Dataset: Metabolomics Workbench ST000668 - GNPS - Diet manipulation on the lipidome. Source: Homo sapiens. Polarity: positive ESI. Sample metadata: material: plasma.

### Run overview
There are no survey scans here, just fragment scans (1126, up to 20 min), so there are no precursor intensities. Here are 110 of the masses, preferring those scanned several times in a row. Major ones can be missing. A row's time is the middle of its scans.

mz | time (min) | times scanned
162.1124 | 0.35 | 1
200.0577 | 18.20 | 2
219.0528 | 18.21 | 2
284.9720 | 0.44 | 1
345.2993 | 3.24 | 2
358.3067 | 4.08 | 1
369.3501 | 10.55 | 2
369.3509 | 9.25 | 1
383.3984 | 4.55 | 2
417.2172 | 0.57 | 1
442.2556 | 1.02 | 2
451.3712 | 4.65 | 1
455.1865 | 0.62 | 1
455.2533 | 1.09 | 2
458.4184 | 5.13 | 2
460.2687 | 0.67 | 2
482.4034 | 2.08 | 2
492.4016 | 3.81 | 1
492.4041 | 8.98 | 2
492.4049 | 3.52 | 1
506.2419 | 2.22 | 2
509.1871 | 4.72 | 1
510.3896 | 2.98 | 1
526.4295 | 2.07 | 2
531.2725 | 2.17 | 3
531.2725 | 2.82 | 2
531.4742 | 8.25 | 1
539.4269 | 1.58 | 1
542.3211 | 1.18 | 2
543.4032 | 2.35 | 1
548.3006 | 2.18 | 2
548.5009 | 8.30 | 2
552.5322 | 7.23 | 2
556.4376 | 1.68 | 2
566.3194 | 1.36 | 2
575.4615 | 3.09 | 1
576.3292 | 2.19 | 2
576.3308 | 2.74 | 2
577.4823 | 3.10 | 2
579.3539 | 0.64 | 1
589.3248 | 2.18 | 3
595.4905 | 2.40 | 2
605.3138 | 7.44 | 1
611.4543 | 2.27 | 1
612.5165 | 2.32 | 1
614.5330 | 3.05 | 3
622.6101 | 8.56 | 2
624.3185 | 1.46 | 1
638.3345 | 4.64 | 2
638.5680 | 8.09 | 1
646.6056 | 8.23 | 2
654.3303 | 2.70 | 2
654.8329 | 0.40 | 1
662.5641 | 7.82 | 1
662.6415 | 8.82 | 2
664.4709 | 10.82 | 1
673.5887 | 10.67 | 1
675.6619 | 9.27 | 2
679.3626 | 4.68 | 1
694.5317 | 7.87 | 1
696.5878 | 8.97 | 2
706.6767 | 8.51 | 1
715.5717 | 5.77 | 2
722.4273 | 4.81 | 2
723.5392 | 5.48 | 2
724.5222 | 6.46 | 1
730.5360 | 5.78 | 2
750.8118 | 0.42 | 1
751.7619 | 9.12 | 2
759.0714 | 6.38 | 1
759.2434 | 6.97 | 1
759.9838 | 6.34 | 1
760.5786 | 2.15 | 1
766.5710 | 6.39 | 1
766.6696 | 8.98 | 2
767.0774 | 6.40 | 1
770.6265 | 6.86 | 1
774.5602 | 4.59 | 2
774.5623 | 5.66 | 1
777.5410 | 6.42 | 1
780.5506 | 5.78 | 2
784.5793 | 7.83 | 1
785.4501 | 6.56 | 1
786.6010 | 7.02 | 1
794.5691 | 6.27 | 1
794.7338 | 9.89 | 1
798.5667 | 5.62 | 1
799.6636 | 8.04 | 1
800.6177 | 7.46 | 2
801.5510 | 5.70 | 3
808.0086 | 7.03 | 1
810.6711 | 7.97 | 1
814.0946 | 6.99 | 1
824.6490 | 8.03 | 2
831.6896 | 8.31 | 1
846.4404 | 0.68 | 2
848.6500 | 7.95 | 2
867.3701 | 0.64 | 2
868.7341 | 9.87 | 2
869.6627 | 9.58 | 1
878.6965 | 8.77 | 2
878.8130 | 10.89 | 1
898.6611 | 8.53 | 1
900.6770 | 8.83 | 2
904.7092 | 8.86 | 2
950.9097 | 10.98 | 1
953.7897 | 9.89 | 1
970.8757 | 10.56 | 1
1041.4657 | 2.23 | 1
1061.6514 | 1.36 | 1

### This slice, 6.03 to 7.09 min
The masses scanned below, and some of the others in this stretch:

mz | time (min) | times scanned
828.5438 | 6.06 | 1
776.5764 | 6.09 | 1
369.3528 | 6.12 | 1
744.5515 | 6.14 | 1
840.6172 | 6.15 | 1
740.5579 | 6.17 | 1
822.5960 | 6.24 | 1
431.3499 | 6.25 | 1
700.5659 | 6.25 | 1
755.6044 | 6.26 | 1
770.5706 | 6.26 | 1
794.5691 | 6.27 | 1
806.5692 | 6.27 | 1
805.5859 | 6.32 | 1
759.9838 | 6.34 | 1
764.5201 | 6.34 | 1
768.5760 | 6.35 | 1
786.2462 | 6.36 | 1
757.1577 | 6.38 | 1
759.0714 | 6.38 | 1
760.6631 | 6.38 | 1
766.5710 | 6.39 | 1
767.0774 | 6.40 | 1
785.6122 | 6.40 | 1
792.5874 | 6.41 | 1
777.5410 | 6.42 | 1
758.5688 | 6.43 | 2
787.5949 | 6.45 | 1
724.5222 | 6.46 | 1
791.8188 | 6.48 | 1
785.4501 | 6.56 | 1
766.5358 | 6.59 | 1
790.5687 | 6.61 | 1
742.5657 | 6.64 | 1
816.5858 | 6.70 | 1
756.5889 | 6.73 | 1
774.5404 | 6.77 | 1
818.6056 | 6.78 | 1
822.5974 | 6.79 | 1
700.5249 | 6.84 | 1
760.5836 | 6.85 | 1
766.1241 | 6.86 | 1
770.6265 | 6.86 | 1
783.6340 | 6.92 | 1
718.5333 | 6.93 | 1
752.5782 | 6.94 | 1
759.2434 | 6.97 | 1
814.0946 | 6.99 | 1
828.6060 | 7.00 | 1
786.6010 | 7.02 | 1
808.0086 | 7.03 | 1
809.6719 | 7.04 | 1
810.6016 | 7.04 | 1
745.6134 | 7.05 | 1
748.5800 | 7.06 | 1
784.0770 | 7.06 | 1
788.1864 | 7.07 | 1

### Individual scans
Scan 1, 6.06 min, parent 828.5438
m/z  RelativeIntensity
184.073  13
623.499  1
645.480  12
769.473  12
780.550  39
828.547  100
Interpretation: Neutral losses: C3H9N to 769.473. Composition C46H80NNaO8P+; not identified further.

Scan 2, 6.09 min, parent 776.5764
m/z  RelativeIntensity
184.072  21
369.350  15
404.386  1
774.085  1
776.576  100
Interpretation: Tentative composition C42H83NO9P+. Confidence 0.79. Class: Glycerophospholipids.

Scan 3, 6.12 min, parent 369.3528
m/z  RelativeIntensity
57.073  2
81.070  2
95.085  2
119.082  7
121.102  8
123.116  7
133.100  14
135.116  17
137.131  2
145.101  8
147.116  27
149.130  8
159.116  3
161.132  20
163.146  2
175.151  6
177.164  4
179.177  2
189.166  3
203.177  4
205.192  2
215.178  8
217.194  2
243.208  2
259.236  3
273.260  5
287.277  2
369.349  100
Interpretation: Tentative composition C27H45+. This scan alone may not settle the call. Confidence 0.85.

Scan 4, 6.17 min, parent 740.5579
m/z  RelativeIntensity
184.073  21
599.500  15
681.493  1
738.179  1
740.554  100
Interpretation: Composition C42H79NO7P+; not identified further. Confidence 0.91.

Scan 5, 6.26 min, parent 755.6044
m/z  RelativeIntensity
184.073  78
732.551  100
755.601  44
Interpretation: SM 38:3;O2, C43H83N2O6P, [M+H]+; sphingomyelin by its class-specific fragments. Sum composition; the individual chains are not resolved.

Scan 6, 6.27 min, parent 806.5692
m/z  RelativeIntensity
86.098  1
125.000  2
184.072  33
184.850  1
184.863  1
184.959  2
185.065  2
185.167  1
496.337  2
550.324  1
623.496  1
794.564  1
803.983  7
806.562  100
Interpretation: [M+H]+ of PC 38:6, C46H80NO8P (rule-based lipid annotation).

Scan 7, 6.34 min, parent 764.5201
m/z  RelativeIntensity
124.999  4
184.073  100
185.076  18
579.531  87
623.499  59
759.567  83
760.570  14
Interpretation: Composition C43H75NO8P+; not identified further. Confidence 0.96. Class: Glycerophospholipids.

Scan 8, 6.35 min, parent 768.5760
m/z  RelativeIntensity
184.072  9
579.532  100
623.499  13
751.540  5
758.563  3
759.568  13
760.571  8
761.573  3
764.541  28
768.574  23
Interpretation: Fragments are those of a phosphatidylglycerol (or its isomer BMP). Mass fits PG 34:0, C40H79O10P, as [M+NH4]+.

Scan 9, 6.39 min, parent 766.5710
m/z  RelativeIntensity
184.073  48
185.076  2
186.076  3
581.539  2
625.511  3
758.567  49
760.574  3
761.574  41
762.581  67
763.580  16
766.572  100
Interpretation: [M+H]+ of PC O-36:5, C44H80NO7P (rule-based lipid annotation). Only the total of carbons and double bonds is known.

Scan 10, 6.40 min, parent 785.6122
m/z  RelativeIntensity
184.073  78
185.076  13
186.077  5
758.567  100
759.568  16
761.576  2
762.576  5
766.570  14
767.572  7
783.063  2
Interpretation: Tentative composition C44H86N2O7P+.

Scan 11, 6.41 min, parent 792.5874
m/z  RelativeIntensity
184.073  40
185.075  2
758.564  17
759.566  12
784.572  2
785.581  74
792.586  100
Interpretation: Level 3: PC O-38:6 | C46H82NO7P | [M+H]+.

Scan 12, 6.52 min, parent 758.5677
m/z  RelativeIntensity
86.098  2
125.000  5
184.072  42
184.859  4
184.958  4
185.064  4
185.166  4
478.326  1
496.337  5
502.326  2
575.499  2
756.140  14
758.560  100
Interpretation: PC 34:2, C42H80NO8P, [M+H]+; phosphatidylcholine by its class-specific fragments.

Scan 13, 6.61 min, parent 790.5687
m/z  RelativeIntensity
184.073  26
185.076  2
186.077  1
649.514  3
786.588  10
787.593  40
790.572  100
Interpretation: [M+H]+ of PC O-38:7, C46H80NO7P (rule-based lipid annotation).

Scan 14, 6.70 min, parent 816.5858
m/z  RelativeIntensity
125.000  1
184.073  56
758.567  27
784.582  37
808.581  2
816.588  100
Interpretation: Level 3: PC O-40:8 | C48H82NO7P | [M+H]+.

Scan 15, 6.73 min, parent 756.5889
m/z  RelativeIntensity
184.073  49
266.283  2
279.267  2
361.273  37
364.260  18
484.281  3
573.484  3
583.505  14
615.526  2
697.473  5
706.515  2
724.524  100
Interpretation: Tentative composition C43H83NO7P+. This scan alone may not settle the call. Confidence 0.71.

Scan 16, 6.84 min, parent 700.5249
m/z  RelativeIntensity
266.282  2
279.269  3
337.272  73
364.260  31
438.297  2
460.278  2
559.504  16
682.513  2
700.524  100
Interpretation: Composition C39H75NO7P+; not identified further. Confidence 1.00. Class: Glycerophospholipids.

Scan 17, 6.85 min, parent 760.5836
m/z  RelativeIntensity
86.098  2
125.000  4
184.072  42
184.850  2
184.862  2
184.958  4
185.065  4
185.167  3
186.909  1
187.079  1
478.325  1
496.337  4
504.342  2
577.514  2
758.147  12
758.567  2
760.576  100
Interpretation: phosphatidylcholine; PC 34:1; C42H82NO8P; [M+H]+.

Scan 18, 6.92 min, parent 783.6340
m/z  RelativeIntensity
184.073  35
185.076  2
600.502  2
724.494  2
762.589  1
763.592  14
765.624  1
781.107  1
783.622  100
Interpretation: Level 3: SM 40:3;O2 | C45H87N2O6P | [M+H]+.

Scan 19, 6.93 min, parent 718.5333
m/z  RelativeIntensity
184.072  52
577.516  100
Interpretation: Composition C39H77NO8P+; not identified further. Confidence 1.00. Class: Glycerophospholipids.

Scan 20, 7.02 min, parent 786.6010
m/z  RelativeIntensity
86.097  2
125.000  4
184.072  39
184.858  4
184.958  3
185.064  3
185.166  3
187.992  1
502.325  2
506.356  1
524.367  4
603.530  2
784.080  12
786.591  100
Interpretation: Fragments are those of a phosphatidylcholine. Mass fits PC 36:2, C44H84NO8P, as [M+H]+.

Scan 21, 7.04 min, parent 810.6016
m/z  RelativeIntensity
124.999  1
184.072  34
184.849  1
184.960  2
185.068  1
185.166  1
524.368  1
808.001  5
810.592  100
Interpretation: [M+H]+ of PC 38:4, C46H84NO8P (rule-based lipid annotation).

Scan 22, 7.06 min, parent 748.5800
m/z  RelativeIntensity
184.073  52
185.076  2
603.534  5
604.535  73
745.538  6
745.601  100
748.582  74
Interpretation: Lipid: PC 33:0 (C41H82NO8P, [M+H]+).

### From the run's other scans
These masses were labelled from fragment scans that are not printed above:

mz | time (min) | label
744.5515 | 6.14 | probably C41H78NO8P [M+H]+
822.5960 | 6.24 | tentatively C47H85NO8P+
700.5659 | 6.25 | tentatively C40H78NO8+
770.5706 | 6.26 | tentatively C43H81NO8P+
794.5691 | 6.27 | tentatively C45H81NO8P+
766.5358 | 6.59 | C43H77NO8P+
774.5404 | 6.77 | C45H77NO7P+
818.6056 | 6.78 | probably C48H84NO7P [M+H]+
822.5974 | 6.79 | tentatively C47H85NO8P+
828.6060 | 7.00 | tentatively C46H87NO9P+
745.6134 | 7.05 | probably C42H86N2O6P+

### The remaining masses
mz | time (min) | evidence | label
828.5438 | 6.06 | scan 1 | probably C46H80NNaO8P+
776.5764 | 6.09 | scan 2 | tentatively C42H83NO9P+
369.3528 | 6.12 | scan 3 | tentatively C27H45+
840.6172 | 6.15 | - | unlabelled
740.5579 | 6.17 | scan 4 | C42H79NO7P+
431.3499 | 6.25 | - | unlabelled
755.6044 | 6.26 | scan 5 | SM 38:3;O2, C43H83N2O6P [M+H]+
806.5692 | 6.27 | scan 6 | PC 38:6, C46H80NO8P [M+H]+
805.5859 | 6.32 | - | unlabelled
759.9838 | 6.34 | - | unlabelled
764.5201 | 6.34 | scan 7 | C43H75NO8P+
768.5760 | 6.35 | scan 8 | PG 34:0 or its isomer BMP, C40H79O10P [M+NH4]+
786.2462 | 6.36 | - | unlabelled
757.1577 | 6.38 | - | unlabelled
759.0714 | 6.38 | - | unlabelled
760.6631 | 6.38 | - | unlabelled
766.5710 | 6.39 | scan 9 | PC O-36:5, C44H80NO7P [M+H]+
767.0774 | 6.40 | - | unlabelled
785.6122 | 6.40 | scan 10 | tentatively C44H86N2O7P+
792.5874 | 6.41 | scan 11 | PC O-38:6, C46H82NO7P [M+H]+
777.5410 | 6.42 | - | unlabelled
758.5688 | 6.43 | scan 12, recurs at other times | PC 34:2, C42H80NO8P [M+H]+ (perhaps background, or a peak's tail)
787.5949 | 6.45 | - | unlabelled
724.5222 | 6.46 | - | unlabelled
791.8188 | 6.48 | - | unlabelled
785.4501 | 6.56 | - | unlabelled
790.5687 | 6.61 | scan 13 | PC O-38:7, C46H80NO7P [M+H]+
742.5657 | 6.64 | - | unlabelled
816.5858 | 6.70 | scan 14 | PC O-40:8, C48H82NO7P [M+H]+
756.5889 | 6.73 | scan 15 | tentatively C43H83NO7P+
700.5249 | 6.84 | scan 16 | C39H75NO7P+
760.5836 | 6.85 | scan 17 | PC 34:1, C42H82NO8P [M+H]+
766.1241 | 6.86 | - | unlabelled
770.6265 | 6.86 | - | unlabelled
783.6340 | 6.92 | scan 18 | SM 40:3;O2, C45H87N2O6P [M+H]+
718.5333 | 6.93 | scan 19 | C39H77NO8P+
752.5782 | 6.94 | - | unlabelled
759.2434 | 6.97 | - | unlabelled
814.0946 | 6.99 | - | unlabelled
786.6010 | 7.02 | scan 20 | PC 36:2, C44H84NO8P [M+H]+
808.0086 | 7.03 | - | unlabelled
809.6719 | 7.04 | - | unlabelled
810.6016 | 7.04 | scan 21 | PC 38:4, C46H84NO8P [M+H]+
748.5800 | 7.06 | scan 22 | PC 33:0, C41H82NO8P [M+H]+
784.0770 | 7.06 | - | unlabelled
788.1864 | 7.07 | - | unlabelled